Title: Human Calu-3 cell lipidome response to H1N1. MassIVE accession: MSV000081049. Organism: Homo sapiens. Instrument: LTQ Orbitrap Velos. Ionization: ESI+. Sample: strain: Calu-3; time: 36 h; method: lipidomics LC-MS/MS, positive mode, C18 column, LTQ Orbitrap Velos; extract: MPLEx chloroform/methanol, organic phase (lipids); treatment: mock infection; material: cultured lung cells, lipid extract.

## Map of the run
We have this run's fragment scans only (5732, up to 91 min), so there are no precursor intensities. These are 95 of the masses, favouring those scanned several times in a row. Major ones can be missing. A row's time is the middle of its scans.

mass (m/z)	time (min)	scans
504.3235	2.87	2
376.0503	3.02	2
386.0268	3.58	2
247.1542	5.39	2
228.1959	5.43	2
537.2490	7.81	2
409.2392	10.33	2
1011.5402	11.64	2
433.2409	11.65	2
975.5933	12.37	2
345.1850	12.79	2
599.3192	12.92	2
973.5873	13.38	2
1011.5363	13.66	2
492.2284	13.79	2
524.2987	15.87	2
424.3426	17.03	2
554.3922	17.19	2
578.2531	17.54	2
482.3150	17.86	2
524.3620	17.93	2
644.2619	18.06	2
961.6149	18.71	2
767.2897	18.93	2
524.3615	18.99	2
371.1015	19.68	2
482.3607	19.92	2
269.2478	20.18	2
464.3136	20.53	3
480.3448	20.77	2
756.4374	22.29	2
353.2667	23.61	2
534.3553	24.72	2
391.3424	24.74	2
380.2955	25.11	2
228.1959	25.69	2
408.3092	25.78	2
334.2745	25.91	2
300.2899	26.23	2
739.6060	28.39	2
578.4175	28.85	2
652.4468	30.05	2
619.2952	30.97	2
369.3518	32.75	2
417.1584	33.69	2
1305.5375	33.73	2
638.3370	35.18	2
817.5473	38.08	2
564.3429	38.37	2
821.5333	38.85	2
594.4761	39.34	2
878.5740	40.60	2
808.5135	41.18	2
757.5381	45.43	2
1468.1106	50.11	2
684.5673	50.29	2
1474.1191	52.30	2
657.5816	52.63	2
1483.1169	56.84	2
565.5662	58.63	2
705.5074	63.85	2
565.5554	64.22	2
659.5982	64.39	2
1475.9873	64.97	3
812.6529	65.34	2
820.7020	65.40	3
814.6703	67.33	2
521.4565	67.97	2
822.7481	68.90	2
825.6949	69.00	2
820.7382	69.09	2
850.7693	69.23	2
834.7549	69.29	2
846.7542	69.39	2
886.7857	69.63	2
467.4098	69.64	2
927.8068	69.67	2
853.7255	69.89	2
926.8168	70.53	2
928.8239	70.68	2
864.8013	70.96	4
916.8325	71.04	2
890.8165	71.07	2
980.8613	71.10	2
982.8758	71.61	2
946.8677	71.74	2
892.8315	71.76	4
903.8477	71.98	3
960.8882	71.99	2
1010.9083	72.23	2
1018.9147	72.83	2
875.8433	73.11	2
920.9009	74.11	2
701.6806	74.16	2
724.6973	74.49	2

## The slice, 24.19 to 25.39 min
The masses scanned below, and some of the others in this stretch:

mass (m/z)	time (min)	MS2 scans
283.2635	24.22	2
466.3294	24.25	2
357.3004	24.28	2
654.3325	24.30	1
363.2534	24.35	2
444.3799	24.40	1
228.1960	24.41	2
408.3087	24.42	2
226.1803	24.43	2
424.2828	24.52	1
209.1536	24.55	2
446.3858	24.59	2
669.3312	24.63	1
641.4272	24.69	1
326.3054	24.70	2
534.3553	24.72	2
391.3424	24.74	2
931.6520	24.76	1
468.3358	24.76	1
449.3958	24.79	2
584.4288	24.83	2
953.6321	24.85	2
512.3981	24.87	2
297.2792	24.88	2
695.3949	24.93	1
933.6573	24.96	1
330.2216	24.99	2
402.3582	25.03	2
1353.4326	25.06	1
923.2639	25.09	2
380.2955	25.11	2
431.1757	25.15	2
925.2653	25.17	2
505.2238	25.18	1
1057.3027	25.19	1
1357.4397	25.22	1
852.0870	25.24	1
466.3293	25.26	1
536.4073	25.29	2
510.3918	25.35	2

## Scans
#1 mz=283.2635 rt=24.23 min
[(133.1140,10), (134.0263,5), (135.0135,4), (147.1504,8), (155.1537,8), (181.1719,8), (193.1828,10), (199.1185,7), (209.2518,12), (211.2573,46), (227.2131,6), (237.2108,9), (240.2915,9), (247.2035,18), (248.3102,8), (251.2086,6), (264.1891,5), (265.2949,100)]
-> Ion formula C18H35O2+; adduct and structure open. This scan alone may not settle the call.

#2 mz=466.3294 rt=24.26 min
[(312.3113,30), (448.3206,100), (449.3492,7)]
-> Ion formula probably C23H49NO6P+.
Peaks:
  448.3206: C23H47NO5P+ (loss of H2O)

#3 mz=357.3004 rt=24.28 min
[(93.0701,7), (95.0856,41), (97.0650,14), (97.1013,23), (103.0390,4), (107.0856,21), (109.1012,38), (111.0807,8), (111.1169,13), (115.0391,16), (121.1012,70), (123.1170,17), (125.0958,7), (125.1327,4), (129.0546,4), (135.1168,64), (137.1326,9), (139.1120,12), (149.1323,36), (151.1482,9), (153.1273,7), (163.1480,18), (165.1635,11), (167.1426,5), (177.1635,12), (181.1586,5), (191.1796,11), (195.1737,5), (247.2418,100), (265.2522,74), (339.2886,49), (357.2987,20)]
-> [M+H]+ of MG 18:1, C21H40O4; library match, given at the level the spectrum supports. The chain is known only by its carbons and double bonds. Class: monoacylglycerol.
Peaks:
  357.2987: precursor
  339.2886: C21H39O3+ (loss of H2O)
  265.2522: C18H33O+ (loss of C3H8O3)
  247.2418: C18H31+
  195.1737: C13H23O+
  191.1796: C14H23+
  177.1635: C13H21+
  167.1426: C11H19O+
  165.1635: C12H21+
  163.1480: C12H19+
  153.1273: C10H17O+
  151.1482: C11H19+
  149.1323: C11H17+
  139.1120: C9H15O+
  137.1326: C10H17+
  135.1168: C10H15+
  125.1327: C9H17+
  125.0958: C8H13O+
  123.1170: C9H15+
  121.1012: C9H13+
  111.1169: C8H15+
  111.0807: C7H11O+
  109.1012: C8H13+
  107.0856: C8H11+
  97.1013: C7H13+
  97.0650: C6H9O+
  95.0856: C7H11+
  93.0701: C7H9+

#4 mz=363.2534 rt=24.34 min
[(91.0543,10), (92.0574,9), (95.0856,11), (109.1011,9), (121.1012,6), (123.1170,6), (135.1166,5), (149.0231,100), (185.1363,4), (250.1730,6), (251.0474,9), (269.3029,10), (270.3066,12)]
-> Likely formula C22H34O4 ([M+H]+, ion C22H35O4+). Class: Benzene and substituted derivatives.
Peaks:
  149.0231: C8H5O3+
  135.1166: C10H15+
  123.1170: C9H15+
  121.1012: C9H13+
  109.1011: C8H13+
  95.0856: C7H11+
  91.0543: C7H7+
Structure candidates for C22H34O4 [M+H]+, most likely first:
  Diheptyl phthalate, CCCCCCCOC(=O)c1ccccc1C(=O)OCCCCCCC (9%)
  2-tetradecoxycarbonylbenzoic acid, CCCCCCCCCCCCCCOC(=O)c1ccccc1C(=O)O (5%)
  Diisoheptyl phthalate, CC(C)CCCCOC(=O)c1ccccc1C(=O)OCCCCC(C)C (4%)
  other (82%)

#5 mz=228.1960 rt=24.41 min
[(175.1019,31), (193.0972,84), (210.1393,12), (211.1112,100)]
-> Ion formula probably C13H26NO2+. This scan alone may not settle the call. Some main peaks are unassigned, so the spectrum may be mixed.

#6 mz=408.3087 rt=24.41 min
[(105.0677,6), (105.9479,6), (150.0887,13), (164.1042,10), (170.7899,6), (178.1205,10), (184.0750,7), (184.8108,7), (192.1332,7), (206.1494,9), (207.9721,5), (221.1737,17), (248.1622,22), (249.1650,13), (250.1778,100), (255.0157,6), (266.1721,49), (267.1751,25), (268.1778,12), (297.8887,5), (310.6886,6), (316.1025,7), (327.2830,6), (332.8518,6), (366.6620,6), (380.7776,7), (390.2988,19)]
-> Ion formula probably C22H43NNaO4+. This scan alone may not settle the call.
Peaks:
  390.2988: C22H41NNaO3+ (loss of H2O)
  266.1721: C13H25NNaO3+
  250.1778: C13H25NNaO2+
  248.1622: C13H23NNaO2+
  221.1737: C11H25O4+
  178.1205: C9H17NNaO+
  164.1042: C8H15NNaO+
  150.0887: C7H13NNaO+

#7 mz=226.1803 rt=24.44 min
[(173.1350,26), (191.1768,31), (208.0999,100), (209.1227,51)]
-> Ion formula C13H24NO2+; adduct and structure open. This scan alone may not settle the call. Some main peaks are unassigned, so the spectrum may be mixed.

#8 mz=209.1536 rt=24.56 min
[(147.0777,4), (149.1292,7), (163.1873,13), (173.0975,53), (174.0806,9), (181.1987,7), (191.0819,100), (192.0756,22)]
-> Ion formula C13H21O2+; adduct and structure open. This scan alone may not settle the call. Some main peaks are unassigned, so the spectrum may be mixed.

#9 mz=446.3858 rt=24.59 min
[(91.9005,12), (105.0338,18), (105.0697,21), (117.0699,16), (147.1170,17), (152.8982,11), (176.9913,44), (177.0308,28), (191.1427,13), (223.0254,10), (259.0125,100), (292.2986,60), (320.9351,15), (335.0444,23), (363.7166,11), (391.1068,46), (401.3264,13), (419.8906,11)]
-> Precursor loses C2H7N to 401.3264. Small ions: 147.1170 C11H15+, 117.0699 C9H9+, 105.0697 C8H9+.

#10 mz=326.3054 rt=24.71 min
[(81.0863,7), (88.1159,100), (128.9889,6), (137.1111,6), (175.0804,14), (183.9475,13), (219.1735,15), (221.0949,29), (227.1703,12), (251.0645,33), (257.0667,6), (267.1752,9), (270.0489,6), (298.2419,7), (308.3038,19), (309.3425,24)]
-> Ion formula C20H40NO2+; adduct and structure open.

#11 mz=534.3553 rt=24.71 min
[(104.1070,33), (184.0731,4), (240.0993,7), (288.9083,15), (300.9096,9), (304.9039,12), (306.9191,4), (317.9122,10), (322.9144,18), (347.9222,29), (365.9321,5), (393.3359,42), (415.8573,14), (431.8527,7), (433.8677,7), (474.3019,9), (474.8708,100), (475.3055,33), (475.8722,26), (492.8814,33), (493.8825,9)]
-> Level 3: LPE 22:2 | C27H52NO7P | [M+H]+. Double-bond position and branching are not determined.
Peaks:
  393.3359: C25H45O3+
  240.0993: C8H19NO5P+

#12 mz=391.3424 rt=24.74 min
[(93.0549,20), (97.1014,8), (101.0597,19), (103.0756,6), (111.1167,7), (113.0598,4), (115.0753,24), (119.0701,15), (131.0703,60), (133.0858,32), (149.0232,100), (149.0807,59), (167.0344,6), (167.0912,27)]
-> Likely formula C22H46O5 ([M+H]+, ion C22H47O5+).
Peaks:
  167.0912: C6H15O5+
  149.0807: C6H13O4+
  131.0703: C6H11O3+
  119.0701: C5H11O3+
  115.0753: C6H11O2+
  113.0598: C6H9O2+
  111.1167: C8H15+
  103.0756: C5H11O2+
  101.0597: C5H9O2+
  97.1014: C7H13+
  93.0549: C3H9O3+
Structure candidates for C22H46O5 [M+H]+, most likely first:
  CC(C)CCCC(C)CCCC(C)CCCOCC(O)COCC(O)CO (28%)
  3-(3-hexadecoxy-2-hydroxypropoxy)propane-1,2-diol, CCCCCCCCCCCCCCCCOCC(O)COCC(O)CO (13%)
  CCCCC(CC)COCC(O)COCC(O)COCC(CC)CCCC (7%)
  other (52%)

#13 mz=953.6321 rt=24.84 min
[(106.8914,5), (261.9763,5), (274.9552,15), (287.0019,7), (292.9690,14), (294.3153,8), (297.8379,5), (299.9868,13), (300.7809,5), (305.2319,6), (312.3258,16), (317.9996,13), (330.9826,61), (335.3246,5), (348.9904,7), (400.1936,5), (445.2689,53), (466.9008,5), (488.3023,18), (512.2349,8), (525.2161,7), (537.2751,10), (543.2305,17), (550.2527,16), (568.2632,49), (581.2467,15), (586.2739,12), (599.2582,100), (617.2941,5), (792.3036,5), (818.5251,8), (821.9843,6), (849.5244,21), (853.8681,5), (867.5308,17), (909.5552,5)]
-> Tentatively the lipid LPE O-18:1 (C23H48NO6P, [2M+Na]+). Another ion of the same compound would help confirm this.
Peaks:
  818.5251: C37H83NNaO12P2+
  568.2632: C21H48NO12P2+
  312.3258: C20H42NO+
  305.2319: C16H33O5+
  294.3153: C20H40N+

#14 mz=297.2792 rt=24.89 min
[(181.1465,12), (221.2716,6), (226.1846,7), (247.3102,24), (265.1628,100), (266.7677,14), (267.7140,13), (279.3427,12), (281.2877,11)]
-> Ion formula C19H37O2+; adduct and structure open. This scan alone may not settle the call.

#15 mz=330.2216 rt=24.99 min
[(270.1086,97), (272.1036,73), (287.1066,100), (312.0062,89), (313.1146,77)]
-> Ion formula probably C24H28N+.

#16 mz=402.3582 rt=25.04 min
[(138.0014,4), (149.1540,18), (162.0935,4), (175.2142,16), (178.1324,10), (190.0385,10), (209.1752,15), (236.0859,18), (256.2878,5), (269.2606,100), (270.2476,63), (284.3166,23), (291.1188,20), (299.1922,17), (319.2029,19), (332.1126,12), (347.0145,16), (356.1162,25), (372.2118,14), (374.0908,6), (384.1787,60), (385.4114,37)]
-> Ion formula C23H48NO4+; adduct and structure open. This scan alone may not settle the call. Some main peaks are unassigned, so the spectrum may be mixed.

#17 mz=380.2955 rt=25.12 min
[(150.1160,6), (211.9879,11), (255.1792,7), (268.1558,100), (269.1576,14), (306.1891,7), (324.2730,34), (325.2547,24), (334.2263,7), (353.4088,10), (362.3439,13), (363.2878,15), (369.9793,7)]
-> Ion formula C26H38NO+; adduct and structure open. This scan alone may not settle the call.

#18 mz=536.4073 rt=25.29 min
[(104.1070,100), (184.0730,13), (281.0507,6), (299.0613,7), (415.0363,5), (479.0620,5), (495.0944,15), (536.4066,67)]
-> Likely formula C28H58NO6P ([M+H]+, ion C28H59NO6P+). Class: Glycerophospholipids.
Peaks:
  536.4066: precursor
  184.0730: C5H15NO4P+
  104.1070: C5H14NO+

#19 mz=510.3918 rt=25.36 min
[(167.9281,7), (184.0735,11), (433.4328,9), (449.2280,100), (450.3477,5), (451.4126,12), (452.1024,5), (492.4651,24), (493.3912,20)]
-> Ion formula probably C26H57NO6P+.

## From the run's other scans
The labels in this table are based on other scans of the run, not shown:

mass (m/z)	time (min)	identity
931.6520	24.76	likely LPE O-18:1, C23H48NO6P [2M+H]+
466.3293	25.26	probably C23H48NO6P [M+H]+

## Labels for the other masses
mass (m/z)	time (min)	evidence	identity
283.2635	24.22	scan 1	probably C18H35O2+
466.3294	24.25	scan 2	tentatively C23H49NO6P+
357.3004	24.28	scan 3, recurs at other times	putatively MG 18:1, C21H40O4 [M+H]+ (perhaps background, or a peak's tail)
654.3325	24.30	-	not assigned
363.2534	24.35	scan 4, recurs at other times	probably C22H34O4 [M+H]+ (perhaps background, or a peak's tail)
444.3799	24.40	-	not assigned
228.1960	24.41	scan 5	tentatively C13H26NO2+ (the spectrum may be mixed)
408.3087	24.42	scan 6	tentatively C22H43NNaO4+
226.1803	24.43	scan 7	probably C13H24NO2+ (the spectrum may be mixed)
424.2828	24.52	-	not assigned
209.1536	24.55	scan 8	probably C13H21O2+ (the spectrum may be mixed)
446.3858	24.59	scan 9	not assigned
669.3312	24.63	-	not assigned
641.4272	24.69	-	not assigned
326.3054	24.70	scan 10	probably C20H40NO2+
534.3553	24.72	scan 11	LPE 22:2, C27H52NO7P [M+H]+
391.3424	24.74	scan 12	probably C22H46O5 [M+H]+
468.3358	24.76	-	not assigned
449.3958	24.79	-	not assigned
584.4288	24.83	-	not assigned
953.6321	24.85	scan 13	tentatively LPE O-18:1, C23H48NO6P [2M+Na]+
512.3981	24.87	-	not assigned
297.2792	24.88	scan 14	probably C19H37O2+
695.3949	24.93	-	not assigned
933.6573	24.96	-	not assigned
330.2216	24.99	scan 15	tentatively C24H28N+
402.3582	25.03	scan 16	probably C23H48NO4+ (the spectrum may be mixed)
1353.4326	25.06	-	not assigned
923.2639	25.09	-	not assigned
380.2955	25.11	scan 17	probably C26H38NO+
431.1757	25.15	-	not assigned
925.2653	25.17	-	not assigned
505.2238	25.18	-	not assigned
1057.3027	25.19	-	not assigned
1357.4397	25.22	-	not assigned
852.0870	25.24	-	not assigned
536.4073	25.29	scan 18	probably C28H58NO6P [M+H]+
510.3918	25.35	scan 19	tentatively C26H57NO6P+